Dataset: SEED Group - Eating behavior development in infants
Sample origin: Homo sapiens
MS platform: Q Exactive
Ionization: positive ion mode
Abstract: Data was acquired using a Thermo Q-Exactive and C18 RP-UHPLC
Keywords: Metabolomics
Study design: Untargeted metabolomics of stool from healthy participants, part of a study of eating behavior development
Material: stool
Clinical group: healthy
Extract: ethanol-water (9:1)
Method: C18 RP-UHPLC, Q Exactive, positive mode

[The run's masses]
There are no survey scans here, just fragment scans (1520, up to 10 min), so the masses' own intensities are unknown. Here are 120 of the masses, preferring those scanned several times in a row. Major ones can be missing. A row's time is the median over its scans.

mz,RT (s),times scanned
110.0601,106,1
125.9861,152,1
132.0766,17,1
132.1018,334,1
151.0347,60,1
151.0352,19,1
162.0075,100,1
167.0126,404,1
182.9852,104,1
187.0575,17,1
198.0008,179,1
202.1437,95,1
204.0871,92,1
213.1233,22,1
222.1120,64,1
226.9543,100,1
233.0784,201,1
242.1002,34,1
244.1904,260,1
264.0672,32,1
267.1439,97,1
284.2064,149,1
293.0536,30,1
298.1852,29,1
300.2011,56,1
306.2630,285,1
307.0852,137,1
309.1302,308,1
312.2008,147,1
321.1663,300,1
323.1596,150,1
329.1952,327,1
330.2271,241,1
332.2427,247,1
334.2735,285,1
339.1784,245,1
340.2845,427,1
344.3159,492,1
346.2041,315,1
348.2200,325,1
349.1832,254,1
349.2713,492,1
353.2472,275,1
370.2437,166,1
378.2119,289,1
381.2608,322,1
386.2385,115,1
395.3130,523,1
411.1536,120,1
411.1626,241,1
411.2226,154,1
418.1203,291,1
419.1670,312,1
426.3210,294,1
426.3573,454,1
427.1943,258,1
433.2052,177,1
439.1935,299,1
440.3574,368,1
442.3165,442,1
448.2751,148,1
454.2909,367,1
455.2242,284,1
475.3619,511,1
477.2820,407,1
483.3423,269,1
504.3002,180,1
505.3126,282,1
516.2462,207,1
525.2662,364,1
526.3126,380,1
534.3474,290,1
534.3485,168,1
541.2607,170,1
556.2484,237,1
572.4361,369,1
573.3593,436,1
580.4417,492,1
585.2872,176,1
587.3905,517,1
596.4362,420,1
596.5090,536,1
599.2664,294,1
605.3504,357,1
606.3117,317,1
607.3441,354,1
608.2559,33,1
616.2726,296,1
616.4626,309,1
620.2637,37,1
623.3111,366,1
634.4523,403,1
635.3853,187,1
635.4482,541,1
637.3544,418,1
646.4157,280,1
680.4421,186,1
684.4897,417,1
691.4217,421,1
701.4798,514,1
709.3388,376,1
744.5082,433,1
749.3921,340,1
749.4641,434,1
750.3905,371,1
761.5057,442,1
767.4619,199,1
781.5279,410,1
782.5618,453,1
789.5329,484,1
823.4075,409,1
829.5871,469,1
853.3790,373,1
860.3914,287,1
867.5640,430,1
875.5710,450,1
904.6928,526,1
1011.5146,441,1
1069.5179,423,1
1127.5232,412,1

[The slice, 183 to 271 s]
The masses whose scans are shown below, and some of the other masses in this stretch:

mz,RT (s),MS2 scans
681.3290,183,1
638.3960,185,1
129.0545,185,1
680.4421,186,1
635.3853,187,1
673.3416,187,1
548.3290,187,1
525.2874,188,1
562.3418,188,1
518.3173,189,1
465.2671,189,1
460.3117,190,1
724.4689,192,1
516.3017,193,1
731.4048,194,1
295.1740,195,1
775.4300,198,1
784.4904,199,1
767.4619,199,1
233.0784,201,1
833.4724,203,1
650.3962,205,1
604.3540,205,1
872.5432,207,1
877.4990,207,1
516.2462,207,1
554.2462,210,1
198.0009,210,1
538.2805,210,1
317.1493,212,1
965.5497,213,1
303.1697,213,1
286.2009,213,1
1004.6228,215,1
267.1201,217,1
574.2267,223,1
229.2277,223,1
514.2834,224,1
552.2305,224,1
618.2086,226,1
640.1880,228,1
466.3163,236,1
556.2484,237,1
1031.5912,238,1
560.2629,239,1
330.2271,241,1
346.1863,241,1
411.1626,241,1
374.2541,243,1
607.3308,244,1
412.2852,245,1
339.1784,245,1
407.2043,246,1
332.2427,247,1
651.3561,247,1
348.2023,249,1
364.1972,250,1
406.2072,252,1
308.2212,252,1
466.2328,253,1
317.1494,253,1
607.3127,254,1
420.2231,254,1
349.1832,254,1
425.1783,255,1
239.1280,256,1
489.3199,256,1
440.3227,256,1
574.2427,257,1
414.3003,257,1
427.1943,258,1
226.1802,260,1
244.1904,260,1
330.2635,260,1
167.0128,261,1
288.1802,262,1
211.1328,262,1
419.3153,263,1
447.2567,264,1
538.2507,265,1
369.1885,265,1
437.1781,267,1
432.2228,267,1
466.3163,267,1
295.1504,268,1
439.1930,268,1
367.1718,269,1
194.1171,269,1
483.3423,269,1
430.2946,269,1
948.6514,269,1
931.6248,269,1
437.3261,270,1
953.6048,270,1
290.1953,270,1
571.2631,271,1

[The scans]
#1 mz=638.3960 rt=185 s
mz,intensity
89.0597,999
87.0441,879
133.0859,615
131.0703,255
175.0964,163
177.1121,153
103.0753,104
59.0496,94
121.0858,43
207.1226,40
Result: C27H60NO15+; most likely C27H56O15 as [M+NH4]+. No structure assigned. Confidence 0.72.
Fragment ions: m/z 207.1226 C9H19O5+; m/z 177.1121 C8H17O4+; m/z 175.0964 C8H15O4+; m/z 131.0703 C6H11O3+; m/z 121.0858 C5H13O3+; m/z 103.0753 C5H11O2+; m/z 89.0597 C4H9O2+; m/z 87.0441 C4H7O2+; m/z 59.0496 C3H7O+

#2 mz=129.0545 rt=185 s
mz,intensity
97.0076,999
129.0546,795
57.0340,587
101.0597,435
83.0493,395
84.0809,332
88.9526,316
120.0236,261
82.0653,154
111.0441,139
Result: Precursor loses H2O to 111.0441, CO to 101.0597, CH2O2 to 83.0493. Low-mass fragments fit 111.0441 C6H7O2+, 101.0597 C5H9O2+, 83.0493 C5H7O+, 57.0340 C3H5O+.

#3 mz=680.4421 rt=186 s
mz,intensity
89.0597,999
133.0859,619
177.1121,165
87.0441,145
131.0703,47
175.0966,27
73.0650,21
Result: C30H66NO15+; most likely C30H62O15 as [M+NH4]+. No structure assigned. Confidence 0.87.
Fragment ions: m/z 177.1121 C8H17O4+; m/z 131.0703 C6H11O3+; m/z 89.0597 C4H9O2+; m/z 87.0441 C4H7O2+
Chance of each structure for C30H62O15 [M+NH4]+: CCOCCOCCOCCOCCOCCOCCOCCOCCOCCOCCOCCOCCOCCOCCO 0.43; OCCOCCOCCOCCOCCOCCOCCCCOCCOCCOCCOCCOCCOCCOCCO 0.17; none of these 0.40

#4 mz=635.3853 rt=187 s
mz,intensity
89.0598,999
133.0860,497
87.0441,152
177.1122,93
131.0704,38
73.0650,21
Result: Likely HO-PEG14-OH, OCCOCCOCCOCCOCCOCCOCCOCCOCCOCCOCCOCCOCCOCCO (C28H58O15, [M+H]+). Confidence 0.83.
Fragment ions: m/z 177.1122 C8H17O4+ (piece *CCOCCOCCOCCO); m/z 89.0598 C4H9O2+ (piece *CCOCCO); m/z 87.0441 C4H7O2+
Chance of each structure for C28H58O15 [M+H]+: HO-PEG14-OH, OCCOCCOCCOCCOCCOCCOCCOCCOCCOCCOCCOCCOCCOCCO 0.83; none of these 0.17

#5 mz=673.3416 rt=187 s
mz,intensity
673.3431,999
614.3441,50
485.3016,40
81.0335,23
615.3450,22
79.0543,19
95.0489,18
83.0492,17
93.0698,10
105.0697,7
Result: Comes out with scan 4, and together they fit one molecule, C28H58O15, as [M+H]+ there and [M+K]+ here. That would make the ion C28H58KO15+.
Fragment ions: m/z 673.3431 precursor; m/z 105.0697 C8H9+; m/z 95.0489 C6H7O+; m/z 93.0698 C7H9+; m/z 83.0492 C5H7O+; m/z 81.0335 C5H5O+; m/z 79.0543 C6H7+

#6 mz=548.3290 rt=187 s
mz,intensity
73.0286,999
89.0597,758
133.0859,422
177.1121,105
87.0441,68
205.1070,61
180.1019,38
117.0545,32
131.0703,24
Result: C23H50NO13+; most likely C23H46O13 as [M+NH4]+. No structure assigned. Confidence 0.88. Class: Carboxylic acids and derivatives.
Fragment ions: m/z 205.1070 C9H17O5+; m/z 177.1121 C8H17O4+; m/z 89.0597 C4H9O2+; m/z 87.0441 C4H7O2+; m/z 73.0286 C3H5O2+
Chance of each structure for C23H46O13 [M+NH4]+: O=COCCOCCOCCOCCOCCOCCOCCOCCOCCOCCOCCO (in silico) 0.20; none of these 0.80

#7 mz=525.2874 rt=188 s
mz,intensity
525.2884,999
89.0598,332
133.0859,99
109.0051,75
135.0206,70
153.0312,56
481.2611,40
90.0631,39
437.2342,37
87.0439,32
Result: Likely undecaethylene glycol, OCCOCCOCCOCCOCCOCCOCCOCCOCCOCCOCCO or a close isomer (C22H46O12, [M+Na]+). Confidence 0.78. Class: Organooxygen compounds.
Fragment ions: m/z 525.2884 precursor; m/z 481.2611 C20H42NaO11+ (loss of C2H4O); m/z 437.2342 C18H38NaO10+ (loss of C4H8O2); m/z 89.0598 C4H9O2+; m/z 87.0439 C4H7O2+
Chance of each structure for C22H46O12 [M+Na]+: undecaethylene glycol, OCCOCCOCCOCCOCCOCCOCCOCCOCCOCCOCCO 0.36; none of these 0.64

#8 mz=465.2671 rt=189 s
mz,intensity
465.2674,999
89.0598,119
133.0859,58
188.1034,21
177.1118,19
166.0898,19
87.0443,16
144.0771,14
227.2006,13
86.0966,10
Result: C20H42NaO10+; most likely C20H42O10 as [M+Na]+. No structure assigned. Confidence 0.88. Class: Organooxygen compounds. This ion alone may not settle the call.
Fragment ions: m/z 465.2674 precursor; m/z 227.2006 C14H27O2+; m/z 177.1118 C8H17O4+; m/z 89.0598 C4H9O2+; m/z 87.0443 C4H7O2+

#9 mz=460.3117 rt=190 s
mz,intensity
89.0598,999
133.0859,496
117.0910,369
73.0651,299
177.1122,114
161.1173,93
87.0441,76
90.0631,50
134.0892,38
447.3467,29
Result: Appears at about the same time as scan 8, and the two masses fit one molecule, C20H42O10, as [M+Na]+ there and [M+NH4]+ here. Likely PEG-10EO, CCOCCOCCOCCOCCOCCOCCOCCOCCOCCO (C20H42O10, [M+NH4]+). Confidence 0.74. Class: Organooxygen compounds.
Fragment ions: m/z 177.1122 C8H17O4+; m/z 161.1173 C8H17O3+ (piece *CCOCCOCCOCC); m/z 117.0910 C6H13O2+ (piece *CCOCCOCC); m/z 89.0598 C4H9O2+; m/z 87.0441 C4H7O2+; m/z 73.0651 C4H9O+ (piece *CCOCC)
Chance of each structure for C20H42O10 [M+NH4]+: PEG-10EO, CCOCCOCCOCCOCCOCCOCCOCCOCCOCCO 0.74; none of these 0.26

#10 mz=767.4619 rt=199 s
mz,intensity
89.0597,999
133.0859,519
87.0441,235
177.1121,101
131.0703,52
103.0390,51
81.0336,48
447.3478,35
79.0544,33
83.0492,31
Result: Likely HO-PEG17-OH, OCCOCCOCCOCCOCCOCCOCCOCCOCCOCCOCCOCCOCCOCCOCCOCCOCCO (C34H70O18, [M+H]+). Confidence 0.79. Class: Organooxygen compounds.
Fragment ions: m/z 177.1121 C8H17O4+ (piece *CCOCCOCCOCCO); m/z 131.0703 C6H11O3+; m/z 103.0390 C4H7O3+; m/z 89.0597 C4H9O2+ (piece *CCOCCO); m/z 87.0441 C4H7O2+; m/z 81.0336 C5H5O+
Chance of each structure for C34H70O18 [M+H]+: HO-PEG17-OH, OCCOCCOCCOCCOCCOCCOCCOCCOCCOCCOCCOCCOCCOCCOCCOCCOCCO 0.79; none of these 0.21

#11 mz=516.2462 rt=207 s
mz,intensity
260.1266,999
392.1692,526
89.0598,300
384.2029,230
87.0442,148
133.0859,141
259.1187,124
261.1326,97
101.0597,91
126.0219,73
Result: Precursor loses C5H8O4 to 384.2029. Low-mass fragments fit 101.0597 C5H9O2+, 89.0598 C4H9O2+, 87.0442 C4H7O2+. Often a marker: 89.0598 (polyethylene glycol unit); isomers are possible.

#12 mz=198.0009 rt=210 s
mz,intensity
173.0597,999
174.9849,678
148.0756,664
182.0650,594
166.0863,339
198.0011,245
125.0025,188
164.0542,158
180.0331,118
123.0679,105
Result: No confident match or formula.

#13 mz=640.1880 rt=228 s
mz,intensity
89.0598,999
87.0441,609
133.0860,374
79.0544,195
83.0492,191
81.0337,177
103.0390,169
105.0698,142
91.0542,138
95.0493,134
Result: Low-mass fragments fit 105.0698 C8H9+, 103.0390 C4H7O3+, 95.0493 C6H7O+, 91.0542 C7H7+, 89.0598 C4H9O2+, 87.0441 C4H7O2+, 83.0492 C5H7O+, 81.0337 C5H5O+, 79.0544 C6H7+. Often a marker: 89.0598 (polyethylene glycol unit); isomers are possible.

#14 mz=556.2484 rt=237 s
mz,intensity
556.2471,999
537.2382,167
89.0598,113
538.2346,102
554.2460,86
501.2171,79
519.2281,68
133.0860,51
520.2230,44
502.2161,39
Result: Precursor loses 3 H2O to 502.2161. Low-mass fragments fit 89.0598 C4H9O2+. Often a marker: 89.0598 (polyethylene glycol unit); isomers are possible.

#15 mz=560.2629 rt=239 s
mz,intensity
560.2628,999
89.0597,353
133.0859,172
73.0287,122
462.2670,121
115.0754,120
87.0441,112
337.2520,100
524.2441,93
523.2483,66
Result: Precursor loses 2 H2O to 524.2441. Low-mass fragments fit 115.0754 C6H11O2+, 89.0597 C4H9O2+, 87.0441 C4H7O2+, 73.0287 C3H5O2+. Often a marker: 89.0597 (polyethylene glycol unit); isomers are possible.

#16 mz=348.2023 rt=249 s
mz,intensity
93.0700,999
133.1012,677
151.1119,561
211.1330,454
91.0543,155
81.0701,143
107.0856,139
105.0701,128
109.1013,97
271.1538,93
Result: C16H30NO7+; most likely C16H26O7 as [M+NH4]+. No structure assigned. Confidence 1.00.
Fragment ions: m/z 271.1538 C14H23O5+ (loss of C2H7NO2); m/z 211.1330 C12H19O3+ (loss of C4H11NO4); m/z 151.1119 C10H15O+ (loss of C6H15NO6); m/z 109.1013 C8H13+; m/z 107.0856 C8H11+; m/z 105.0701 C8H9+; m/z 93.0700 C7H9+; m/z 91.0543 C7H7+; m/z 81.0701 C6H9+

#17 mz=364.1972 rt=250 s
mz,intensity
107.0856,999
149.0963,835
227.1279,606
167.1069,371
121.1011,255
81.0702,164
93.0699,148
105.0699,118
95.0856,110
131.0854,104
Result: C16H30NO8+; most likely C16H26O8 as [M+NH4]+. No structure assigned. Confidence 0.97. Class: Carboxylic acids and derivatives.
Fragment ions: m/z 227.1279 C12H19O4+ (loss of C4H11NO4); m/z 167.1069 C10H15O2+ (loss of C6H15NO6); m/z 149.0963 C10H13O+; m/z 131.0854 C10H11+; m/z 121.1011 C9H13+; m/z 107.0856 C8H11+; m/z 105.0699 C8H9+; m/z 95.0856 C7H11+; m/z 93.0699 C7H9+; m/z 81.0702 C6H9+

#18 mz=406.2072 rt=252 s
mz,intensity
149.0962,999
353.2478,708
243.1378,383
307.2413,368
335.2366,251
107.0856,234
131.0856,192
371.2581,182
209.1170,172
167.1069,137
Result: C18H32NO9+; most likely C18H28O9 as [M+NH4]+. No structure assigned. Confidence 0.98.
Fragment ions: m/z 243.1378 C16H19O2+; m/z 209.1170 C12H17O3+ (loss of C6H15NO6); m/z 167.1069 C10H15O2+; m/z 149.0962 C10H13O+; m/z 131.0856 C10H11+; m/z 107.0856 C8H11+

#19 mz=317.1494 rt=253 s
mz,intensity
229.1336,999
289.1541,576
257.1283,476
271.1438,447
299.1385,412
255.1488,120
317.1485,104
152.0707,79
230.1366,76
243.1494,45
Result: C17H21N2O4+; most likely C17H20N2O4 as [M+H]+. No structure assigned. Confidence 0.86.
Fragment ions: m/z 317.1485 precursor; m/z 299.1385 C17H19N2O3+ (loss of H2O); m/z 289.1541 C16H21N2O3+ (loss of CO); m/z 271.1438 C16H19N2O2+ (loss of CH2O2); m/z 257.1283 C15H17N2O2+ (loss of C2H4O2); m/z 255.1488 C16H19N2O+ (loss of CH2O3); m/z 243.1494 C15H19N2O+ (loss of C2H2O3); m/z 229.1336 C14H17N2O+ (loss of C3H4O3); m/z 152.0707 C8H10NO2+ (loss of C9H11NO2)
Chance of each structure for C17H20N2O4 [M+H]+: CCC1=C(C)C(=O)NC1=Cc1[nH]c(C=O)c(CCC(=O)O)c1C (in silico) 0.11; CCC1=C(C)C(=Cc2[nH]c(C=O)c(CCC(=O)O)c2C)NC1=O (in silico) 0.05; none of these 0.84

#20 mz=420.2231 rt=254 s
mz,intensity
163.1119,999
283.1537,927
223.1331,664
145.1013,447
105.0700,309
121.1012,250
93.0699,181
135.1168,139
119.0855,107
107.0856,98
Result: C19H34NO9+; most likely C19H30O9 as [M+NH4]+. No structure assigned. Confidence 0.99.
Fragment ions: m/z 283.1537 C15H23O5+ (loss of C4H11NO4); m/z 223.1331 C13H19O3+ (loss of C6H15NO6); m/z 163.1119 C11H15O+; m/z 145.1013 C11H13+; m/z 135.1168 C10H15+; m/z 121.1012 C9H13+; m/z 119.0855 C9H11+; m/z 107.0856 C8H11+; m/z 105.0700 C8H9+; m/z 93.0699 C7H9+
Chance of each structure for C19H30O9 [M+NH4]+: CC(=O)OCC(OC(C)=O)C(OC(C)=O)C1OC(C)(C)CC(OC(C)=O)C1C 0.07; CCC(OC(C)=O)C(C)C1OC(OC(C)=O)(C(=O)OC)CC(OC(C)=O)C1C 0.03; none of these 0.90

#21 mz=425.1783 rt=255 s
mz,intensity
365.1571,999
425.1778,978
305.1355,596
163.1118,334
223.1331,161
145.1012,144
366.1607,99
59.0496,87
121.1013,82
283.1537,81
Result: Appears at about the same time as scan 20, and together they fit one molecule, C19H30O9, as [M+NH4]+ there and [M+Na]+ here. The ion is then C19H30NaO9+.
Fragment ions: m/z 425.1778 precursor; m/z 365.1571 C17H26NaO7+ (loss of C2H4O2); m/z 305.1355 C15H22NaO5+ (loss of C4H8O4); m/z 283.1537 C15H23O5+ (loss of C4H7NaO4); m/z 223.1331 C13H19O3+; m/z 163.1118 C11H15O+; m/z 145.1012 C11H13+; m/z 121.1013 C9H13+; m/z 59.0496 C3H7O+
Chance of each structure for C19H30O9 [M+Na]+: CCC(OC(C)=O)C(C)C1OC(OC(C)=O)(C(=O)OC)CC(OC(C)=O)C1C 0.07; CC(=O)OCC(OC(C)=O)C(OC(C)=O)C1OC(C)(C)CC(OC(C)=O)C1C 0.05; CCC(OC(C)=O)C(OC(C)=O)C1OC(C)(C(=O)OC)CC(OC(C)=O)C1C 0.04; CCC(OC(C)=O)C(OC(C)=O)C1OC(OC(C)=O)(C(=O)OC)CC(C)C1C 0.04; none of these 0.80

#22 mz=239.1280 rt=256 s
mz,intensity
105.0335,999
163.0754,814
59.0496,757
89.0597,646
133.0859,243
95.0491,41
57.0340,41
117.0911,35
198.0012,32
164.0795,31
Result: C13H19O4+; most likely C13H18O4 as [M+H]+. No structure assigned. Confidence 0.95.
Fragment ions: m/z 163.0754 C10H11O2+ (loss of C3H8O2); m/z 105.0335 C7H5O+ (loss of C6H14O3); m/z 95.0491 C6H7O+ (loss of C7H12O3); m/z 89.0597 C4H9O2+ (loss of C9H10O2); m/z 59.0496 C3H7O+ (loss of C10H12O3); m/z 57.0340 C3H5O+ (loss of C10H14O3)
Chance of each structure for C13H18O4 [M+H]+: 2-[2-(2-methoxyethoxy)ethoxy]-1-phenylethanone, COCCOCCOCC(=O)c1ccccc1 0.14; 1-(2-hydroxypropoxy)propan-2-yl benzoate, CC(O)COCC(C)OC(=O)c1ccccc1 0.09; none of these 0.77

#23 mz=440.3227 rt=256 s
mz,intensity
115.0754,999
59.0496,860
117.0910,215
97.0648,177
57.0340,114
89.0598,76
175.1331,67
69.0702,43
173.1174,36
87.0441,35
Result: C21H46NO8+; most likely C21H42O8 as [M+NH4]+. No structure assigned. Confidence 0.99.
Fragment ions: m/z 175.1331 C9H19O3+; m/z 117.0910 C6H13O2+; m/z 115.0754 C6H11O2+; m/z 97.0648 C6H9O+; m/z 89.0598 C4H9O2+; m/z 69.0702 C5H9+; m/z 59.0496 C3H7O+; m/z 57.0340 C3H5O+
Chance of each structure for C21H42O8 [M+NH4]+: CC(O)COC(C)COC(C)COC(C)COC(C)COC(C)COCC1CO1 (in silico) 0.10; CC(=O)COC(C)COC(C)COC(C)COC(C)COC(C)COC(C)CO (in silico) 0.03; none of these 0.87

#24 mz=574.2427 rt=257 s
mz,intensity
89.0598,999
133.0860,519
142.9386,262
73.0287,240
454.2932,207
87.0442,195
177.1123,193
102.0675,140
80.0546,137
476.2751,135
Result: Low-mass fragments fit 89.0598 C4H9O2+, 87.0442 C4H7O2+, 73.0287 C3H5O2+. Often a marker: 89.0598 (polyethylene glycol unit); isomers are possible.

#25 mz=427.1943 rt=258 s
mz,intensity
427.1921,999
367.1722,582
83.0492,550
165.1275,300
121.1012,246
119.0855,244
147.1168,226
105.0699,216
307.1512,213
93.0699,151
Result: C19H32NaO9+; most likely C19H32O9 as [M+Na]+. No structure assigned. Confidence 0.97.
Fragment ions: m/z 427.1921 precursor; m/z 367.1722 C17H28NaO7+ (loss of C2H4O2); m/z 307.1512 C15H24NaO5+ (loss of C4H8O4); m/z 165.1275 C11H17O+; m/z 147.1168 C11H15+; m/z 121.1012 C9H13+; m/z 119.0855 C9H11+; m/z 105.0699 C8H9+; m/z 93.0699 C7H9+; m/z 83.0492 C5H7O+

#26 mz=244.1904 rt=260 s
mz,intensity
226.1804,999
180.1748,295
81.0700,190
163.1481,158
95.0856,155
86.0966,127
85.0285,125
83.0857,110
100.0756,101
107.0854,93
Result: C13H26NO3+; most likely C13H25NO3 as [M+H]+. No structure assigned. Confidence 0.96.
Fragment ions: m/z 226.1804 C13H24NO2+ (loss of H2O); m/z 180.1748 C12H22N+ (loss of CH2O2 + H2O); m/z 163.1481 C12H19+; m/z 107.0854 C8H11+; m/z 100.0756 C5H10NO+ (loss of C8H16O2); m/z 95.0856 C7H11+ (loss of C6H15NO3); m/z 86.0966 C5H12N+ (loss of C8H14O3); m/z 85.0285 C4H5O2+ (loss of C9H21NO); m/z 83.0857 C6H11+ (loss of C7H15NO3); m/z 81.0700 C6H9+ (loss of C7H17NO3)
Chance of each structure for C13H25NO3 [M+H]+: 13-amino-13-oxotridecanoic acid, NC(=O)CCCCCCCCCCCC(=O)O (in silico) 0.21; none of these 0.79

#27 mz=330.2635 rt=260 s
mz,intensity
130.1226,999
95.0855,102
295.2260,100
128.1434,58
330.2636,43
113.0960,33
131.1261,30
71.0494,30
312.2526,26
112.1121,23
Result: The ion is C18H36NO4+. Confidence 0.99.
Fragment ions: m/z 330.2636 precursor; m/z 295.2260 C18H31O3+ (loss of H2O + NH3); m/z 130.1226 C7H16NO+; m/z 128.1434 C8H18N+; m/z 95.0855 C7H11+

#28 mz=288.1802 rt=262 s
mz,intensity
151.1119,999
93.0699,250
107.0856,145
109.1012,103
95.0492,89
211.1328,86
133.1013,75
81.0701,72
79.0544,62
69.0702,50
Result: C14H26NO5+; most likely C14H22O5 as [M+NH4]+. No structure assigned. Confidence 0.94.
Fragment ions: m/z 211.1328 C12H19O3+ (loss of C2H7NO2); m/z 151.1119 C10H15O+ (loss of C4H11NO4); m/z 109.1012 C8H13+ (loss of C6H13NO5); m/z 107.0856 C8H11+ (loss of C6H15NO5); m/z 95.0492 C6H7O+ (loss of C8H19NO4); m/z 93.0699 C7H9+ (loss of C7H17NO5); m/z 81.0701 C6H9+; m/z 79.0544 C6H7+; m/z 69.0702 C5H9+

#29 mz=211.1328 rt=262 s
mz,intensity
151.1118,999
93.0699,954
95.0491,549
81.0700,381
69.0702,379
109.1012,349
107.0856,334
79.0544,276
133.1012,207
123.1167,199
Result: The ion is C12H19O3+. Possibly formed in the source. Confidence 1.00.
Fragment ions: m/z 151.1118 C10H15O+ (loss of C2H4O2); m/z 123.1167 C9H15+ (loss of C3H4O3); m/z 109.1012 C8H13+ (loss of C4H6O3); m/z 107.0856 C8H11+ (loss of C4H8O3); m/z 95.0491 C6H7O+ (loss of C6H12O2); m/z 93.0699 C7H9+ (loss of C5H10O3); m/z 81.0700 C6H9+ (loss of C6H10O3); m/z 79.0544 C6H7+ (loss of C6H12O3); m/z 69.0702 C5H9+ (loss of C7H10O3)

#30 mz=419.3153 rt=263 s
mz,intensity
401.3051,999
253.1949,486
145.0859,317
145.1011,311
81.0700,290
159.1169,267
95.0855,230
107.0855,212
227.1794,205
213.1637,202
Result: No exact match. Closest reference: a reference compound, CC(CCC(O)CCO)C1CCC2C3C(O)CC4CC(O)CCC4(C)C3CC(O)C12C ([M+H-2H2O]+ 403.3207), shifted by +15.9949 (+O). That gives C26H43O4+. Treat the relationship as a lead only.
Fragment ions: m/z 401.3051 C26H41O3+ (loss of H2O); m/z 227.1794 C17H23+ (loss of C9H20O4); m/z 213.1637 C16H21+; m/z 159.1169 C12H15+; m/z 145.1011 C11H13+; m/z 107.0855 C8H11+; m/z 95.0855 C7H11+

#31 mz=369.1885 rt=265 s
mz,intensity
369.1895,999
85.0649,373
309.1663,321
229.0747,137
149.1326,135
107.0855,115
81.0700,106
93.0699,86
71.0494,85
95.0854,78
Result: C17H30NaO7+; most likely C17H30O7 as [M+Na]+. No structure assigned. Confidence 0.93.
Fragment ions: m/z 369.1895 precursor; m/z 309.1663 C15H26NaO5+ (loss of C2H4O2); m/z 149.1326 C11H17+; m/z 107.0855 C8H11+; m/z 95.0854 C7H11+; m/z 93.0699 C7H9+; m/z 85.0649 C5H9O+; m/z 81.0700 C6H9+; m/z 71.0494 C4H7O+

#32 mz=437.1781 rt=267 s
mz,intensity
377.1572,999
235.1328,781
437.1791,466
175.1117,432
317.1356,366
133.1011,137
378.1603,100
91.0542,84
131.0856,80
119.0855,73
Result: C20H30NaO9+; most likely C20H30O9 as [M+Na]+. No structure assigned. Confidence 1.00. Class: Carboxylic acids and derivatives.
Fragment ions: m/z 437.1791 precursor; m/z 377.1572 C18H26NaO7+ (loss of C2H4O2); m/z 317.1356 C16H22NaO5+ (loss of C4H8O4); m/z 235.1328 C14H19O3+; m/z 175.1117 C12H15O+; m/z 131.0856 C10H11+; m/z 119.0855 C9H11+; m/z 91.0542 C7H7+
Chance of each structure for C20H30O9 [M+Na]+: C=C(CCOC(C)=O)CC1CC(OC(C)=O)C(OC(C)=O)C(CCOC(C)=O)O1 0.11; CC(=O)OC(C)CC(CC(CC1CC2CC(CC(=O)O2)O1)OC(C)=O)OC(C)=O (in silico) 0.09; CC(=O)OC(C)CC(CC(CC1CC(OC(C)=O)C=CO1)OC(C)=O)OC(C)=O (in silico) 0.05; C=CC(CC(COC(C)=O)OC(C)=O)OC(C=C)CC(COC(C)=O)OC(C)=O 0.04; none of these 0.71

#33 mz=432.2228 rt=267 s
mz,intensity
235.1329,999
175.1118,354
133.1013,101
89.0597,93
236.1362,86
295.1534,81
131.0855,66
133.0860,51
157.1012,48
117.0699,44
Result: Appears at about the same time as scan 32, and the two masses fit one molecule, C20H30O9, as [M+Na]+ there and [M+NH4]+ here. The ion is then C20H34NO9+.
Fragment ions: m/z 295.1534 C16H23O5+ (loss of C4H11NO4); m/z 235.1329 C14H19O3+ (loss of C6H15NO6); m/z 175.1118 C12H15O+; m/z 157.1012 C12H13+; m/z 131.0855 C10H11+; m/z 117.0699 C9H9+; m/z 89.0597 C4H9O2+

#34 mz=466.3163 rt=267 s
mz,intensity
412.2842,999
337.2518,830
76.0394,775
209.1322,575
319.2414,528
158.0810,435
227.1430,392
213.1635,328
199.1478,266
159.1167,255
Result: glycocholic acid, C26H43NO6, [M+H]+, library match (level 2). SMILES C1C2C(C(O)CC3CC(O)CCC32C)C2CCC(C(C)CCC(=O)NCC(=O)O)C2(C)C1O.
Fragment ions: m/z 412.2842 C26H38NO3+ (loss of 3 H2O); m/z 337.2518 C24H33O+; m/z 319.2414 C24H31+; m/z 227.1430 C16H19O+; m/z 213.1635 C16H21+; m/z 209.1322 C16H17+; m/z 199.1478 C15H19+; m/z 159.1167 C12H15+; m/z 158.0810 C7H12NO3+ (piece *C(C)CCC(=O)NCC(=O)O); m/z 76.0394 C2H6NO2+

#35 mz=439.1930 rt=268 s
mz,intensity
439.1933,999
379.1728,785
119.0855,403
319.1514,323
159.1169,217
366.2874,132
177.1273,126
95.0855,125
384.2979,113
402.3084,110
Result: C20H32NaO9+; most likely C20H32O9 as [M+Na]+. No structure assigned. Confidence 0.97.
Fragment ions: m/z 439.1933 precursor; m/z 379.1728 C18H28NaO7+ (loss of C2H4O2); m/z 319.1514 C16H24NaO5+ (loss of C4H8O4); m/z 177.1273 C12H17O+; m/z 159.1169 C12H15+; m/z 119.0855 C9H11+; m/z 95.0855 C7H11+

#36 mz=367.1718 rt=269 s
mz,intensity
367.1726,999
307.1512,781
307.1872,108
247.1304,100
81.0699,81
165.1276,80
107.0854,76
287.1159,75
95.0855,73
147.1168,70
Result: C17H28NaO7+; most likely C17H28O7 as [M+Na]+. No structure assigned. Confidence 0.91.
Fragment ions: m/z 367.1726 precursor; m/z 307.1512 C15H24NaO5+ (loss of C2H4O2); m/z 247.1304 C13H20NaO3+ (loss of C4H8O4); m/z 165.1276 C11H17O+; m/z 147.1168 C11H15+; m/z 107.0854 C8H11+; m/z 95.0855 C7H11+; m/z 81.0699 C6H9+

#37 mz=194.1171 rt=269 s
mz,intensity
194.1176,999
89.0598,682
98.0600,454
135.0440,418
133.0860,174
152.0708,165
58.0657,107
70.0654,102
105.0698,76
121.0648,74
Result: The ion is C11H16NO2+. Confidence 0.99.
Fragment ions: m/z 194.1176 precursor; m/z 152.0708 C8H10NO2+ (loss of C3H6); m/z 135.0440 C8H7O2+ (loss of C3H9N); m/z 121.0648 C8H9O+ (loss of C3H7NO); m/z 105.0698 C8H9+ (loss of C3H7NO2); m/z 98.0600 C5H8NO+ (loss of C6H8O); m/z 70.0654 C4H8N+ (loss of C7H8O2); m/z 58.0657 C3H8N+ (loss of C8H8O2)
Chance of each structure for C11H16NO2 [M]+: C[N+](C)(C)CC(=O)c1ccc(O)cc1 (in silico) 0.06; (4-carboxyphenyl)methyl-trimethylazanium, C[N+](C)(C)Cc1ccc(C(=O)O)cc1 0.04; none of these 0.90

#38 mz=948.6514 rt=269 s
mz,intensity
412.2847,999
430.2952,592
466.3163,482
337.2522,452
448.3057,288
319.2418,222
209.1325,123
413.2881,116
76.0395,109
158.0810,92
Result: Elutes with scan 34, and together they fit one molecule, C26H43NO6, as [M+H]+ there and [2M+NH4]+ here. Likely glycocholic acid, CC(CCC(=O)NCC(=O)O)C1CCC2C3C(O)CC4CC(O)CCC4(C)C3CC(O)C12C or a close isomer (C26H43NO6, [2M+NH4]+). Confidence 0.82. Class: Steroids and steroid derivatives. This ion alone may not settle the call.
Fragment ions: m/z 466.3163 C26H44NO6+; m/z 448.3057 C26H42NO5+; m/z 430.2952 C26H40NO4+; m/z 412.2847 C26H38NO3+; m/z 337.2522 C24H33O+; m/z 319.2418 C24H31+; m/z 209.1325 C16H17+; m/z 158.0810 C7H12NO3+; m/z 76.0395 C2H6NO2+

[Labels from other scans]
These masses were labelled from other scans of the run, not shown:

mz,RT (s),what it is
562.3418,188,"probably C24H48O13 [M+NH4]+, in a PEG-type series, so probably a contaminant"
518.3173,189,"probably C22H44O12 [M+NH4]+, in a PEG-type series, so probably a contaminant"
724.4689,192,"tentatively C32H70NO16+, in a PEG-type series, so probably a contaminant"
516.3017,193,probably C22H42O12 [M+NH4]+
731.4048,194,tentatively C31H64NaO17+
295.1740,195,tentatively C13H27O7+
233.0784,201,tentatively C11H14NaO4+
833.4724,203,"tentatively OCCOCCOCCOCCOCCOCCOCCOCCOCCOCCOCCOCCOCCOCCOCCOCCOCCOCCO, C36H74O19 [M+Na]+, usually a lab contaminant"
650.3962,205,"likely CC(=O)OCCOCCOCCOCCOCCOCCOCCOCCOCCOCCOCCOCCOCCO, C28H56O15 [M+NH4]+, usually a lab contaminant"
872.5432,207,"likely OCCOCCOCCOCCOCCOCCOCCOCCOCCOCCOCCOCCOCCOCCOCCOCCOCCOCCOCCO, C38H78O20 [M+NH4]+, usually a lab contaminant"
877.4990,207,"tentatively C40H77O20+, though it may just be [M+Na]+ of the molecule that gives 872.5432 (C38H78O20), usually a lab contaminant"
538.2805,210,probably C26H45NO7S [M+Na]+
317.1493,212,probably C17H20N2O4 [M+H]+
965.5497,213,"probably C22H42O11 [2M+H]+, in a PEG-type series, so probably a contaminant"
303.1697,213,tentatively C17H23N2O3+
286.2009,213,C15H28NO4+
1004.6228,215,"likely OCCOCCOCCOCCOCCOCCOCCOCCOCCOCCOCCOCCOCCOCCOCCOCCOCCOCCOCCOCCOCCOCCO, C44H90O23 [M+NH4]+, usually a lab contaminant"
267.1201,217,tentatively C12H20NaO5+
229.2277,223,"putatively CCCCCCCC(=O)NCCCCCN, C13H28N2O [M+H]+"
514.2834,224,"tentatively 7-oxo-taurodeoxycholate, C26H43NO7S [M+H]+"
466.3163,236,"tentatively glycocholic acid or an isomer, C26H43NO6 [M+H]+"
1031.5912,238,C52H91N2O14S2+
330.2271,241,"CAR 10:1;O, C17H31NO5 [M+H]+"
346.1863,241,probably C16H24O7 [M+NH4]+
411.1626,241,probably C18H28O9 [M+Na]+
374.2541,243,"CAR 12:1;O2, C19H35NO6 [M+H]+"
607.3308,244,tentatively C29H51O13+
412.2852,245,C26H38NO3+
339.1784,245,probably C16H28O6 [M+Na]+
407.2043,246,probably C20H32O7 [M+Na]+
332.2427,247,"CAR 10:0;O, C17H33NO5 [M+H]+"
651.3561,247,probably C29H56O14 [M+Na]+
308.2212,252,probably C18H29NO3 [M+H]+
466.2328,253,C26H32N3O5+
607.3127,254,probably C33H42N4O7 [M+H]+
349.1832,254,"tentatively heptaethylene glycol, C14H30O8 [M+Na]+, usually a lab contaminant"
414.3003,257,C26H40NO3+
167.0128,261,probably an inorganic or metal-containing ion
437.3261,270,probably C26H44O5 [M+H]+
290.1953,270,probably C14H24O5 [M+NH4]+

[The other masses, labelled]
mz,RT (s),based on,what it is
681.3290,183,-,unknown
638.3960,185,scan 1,probably C27H56O15 [M+NH4]+
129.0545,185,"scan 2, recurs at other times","unknown (perhaps background, or a peak's tail)"
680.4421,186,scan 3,"probably C30H62O15 [M+NH4]+, in a PEG-type series, so probably a contaminant"
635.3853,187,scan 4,"likely HO-PEG14-OH, C28H58O15 [M+H]+, usually a lab contaminant"
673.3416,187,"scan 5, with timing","probably [M+K]+ of the molecule that gives 635.3853 (likely HO-PEG14-OH), usually a lab contaminant"
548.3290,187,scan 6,probably C23H46O13 [M+NH4]+
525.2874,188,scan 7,"likely undecaethylene glycol or an isomer, C22H46O12 [M+Na]+, usually a lab contaminant"
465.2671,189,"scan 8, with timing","probably [M+Na]+ of the molecule that gives 460.3117 (likely PEG-10EO), usually a lab contaminant"
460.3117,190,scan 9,"likely PEG-10EO, C20H42O10 [M+NH4]+, usually a lab contaminant"
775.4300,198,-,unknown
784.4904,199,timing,"probably [M+NH4]+ of the molecule that gives 767.4619 (likely HO-PEG17-OH), usually a lab contaminant"
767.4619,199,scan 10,"likely HO-PEG17-OH, C34H70O18 [M+H]+, usually a lab contaminant"
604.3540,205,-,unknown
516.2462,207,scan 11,unknown
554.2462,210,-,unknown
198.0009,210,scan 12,unknown
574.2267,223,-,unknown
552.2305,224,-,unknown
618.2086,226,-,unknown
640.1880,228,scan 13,unknown
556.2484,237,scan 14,unknown
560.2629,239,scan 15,unknown
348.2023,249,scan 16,probably C16H26O7 [M+NH4]+
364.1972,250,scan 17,probably C16H26O8 [M+NH4]+
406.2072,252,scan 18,probably C18H28O9 [M+NH4]+
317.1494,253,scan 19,probably C17H20N2O4 [M+H]+
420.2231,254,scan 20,probably C19H30O9 [M+NH4]+
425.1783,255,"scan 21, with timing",probably [M+Na]+ of the molecule that gives 420.2231 (C19H30O9)
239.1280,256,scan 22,probably C13H18O4 [M+H]+
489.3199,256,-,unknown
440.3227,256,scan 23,probably C21H42O8 [M+NH4]+
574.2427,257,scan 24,unknown
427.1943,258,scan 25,probably C19H32O9 [M+Na]+
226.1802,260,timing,probably [M+H-H2O]+ of the molecule that gives 244.1904 (C13H25NO3)
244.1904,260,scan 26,probably C13H25NO3 [M+H]+
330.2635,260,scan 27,C18H36NO4+
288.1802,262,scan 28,probably C14H22O5 [M+NH4]+
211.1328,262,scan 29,C12H19O3+
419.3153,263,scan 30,C26H43O4+
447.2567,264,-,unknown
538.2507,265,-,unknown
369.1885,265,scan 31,probably C17H30O7 [M+Na]+
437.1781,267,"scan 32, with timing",probably [M+Na]+ of the molecule that gives 432.2228 (C20H30O9)
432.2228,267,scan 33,probably C20H30O9 [M+NH4]+
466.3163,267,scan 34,"putatively glycocholic acid, C26H43NO6 [M+H]+"
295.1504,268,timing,probably [M+Na]+ of the molecule that gives 290.1953 (C14H24O5)
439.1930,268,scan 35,probably C20H32O9 [M+Na]+
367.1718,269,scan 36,probably C17H28O7 [M+Na]+
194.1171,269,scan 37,C11H16NO2+
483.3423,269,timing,probably [M+NH4]+ of the molecule that gives 466.3163 (putatively glycocholic acid)
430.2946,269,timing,probably [M+H-2H2O]+ of the molecule that gives 466.3163 (putatively glycocholic acid)
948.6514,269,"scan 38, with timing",probably [2M+NH4]+ of the molecule that gives 466.3163 (putatively glycocholic acid)
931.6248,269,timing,probably [2M+H]+ of the molecule that gives 466.3163 (putatively glycocholic acid)
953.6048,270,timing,probably [2M+Na]+ of the molecule that gives 466.3163 (putatively glycocholic acid)
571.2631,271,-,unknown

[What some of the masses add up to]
- At 187 s, 2 masses probably come from one molecule, likely HO-PEG14-OH (C28H58O15), usually a lab contaminant: 635.3853 [M+H]+ and 673.3416 [M+K]+.
- At 190 s, 2 masses probably come from one molecule, likely PEG-10EO (C20H42O10), usually a lab contaminant: 460.3117 [M+NH4]+ and 465.2671 [M+Na]+.
- At 199 s, 2 masses probably come from one molecule, likely HO-PEG17-OH (C34H70O18), usually a lab contaminant: 767.4619 [M+H]+ and 784.4904 [M+NH4]+.
- At 254 s, 2 masses probably come from one molecule, C19H30O9: 420.2231 [M+NH4]+ and 425.1783 [M+Na]+.
- At 260 s, 2 masses probably come from one molecule, C13H25NO3: 244.1904 [M+H]+ and 226.1802 [M+H-H2O]+.
- At 267 s, 2 masses probably come from one molecule, C20H30O9: 432.2228 [M+NH4]+ and 437.1781 [M+Na]+.
- At 267 s, 6 masses probably come from one molecule, putatively glycocholic acid (C26H43NO6): 466.3163 [M+H]+, 483.3423 [M+NH4]+, 430.2946 [M+H-2H2O]+, 931.6248 [2M+H]+, 953.6048 [2M+Na]+ and 948.6514 [2M+NH4]+.
- At 270 s, 2 masses probably come from one molecule, C14H24O5: 290.1953 [M+NH4]+ and 295.1504 [M+Na]+.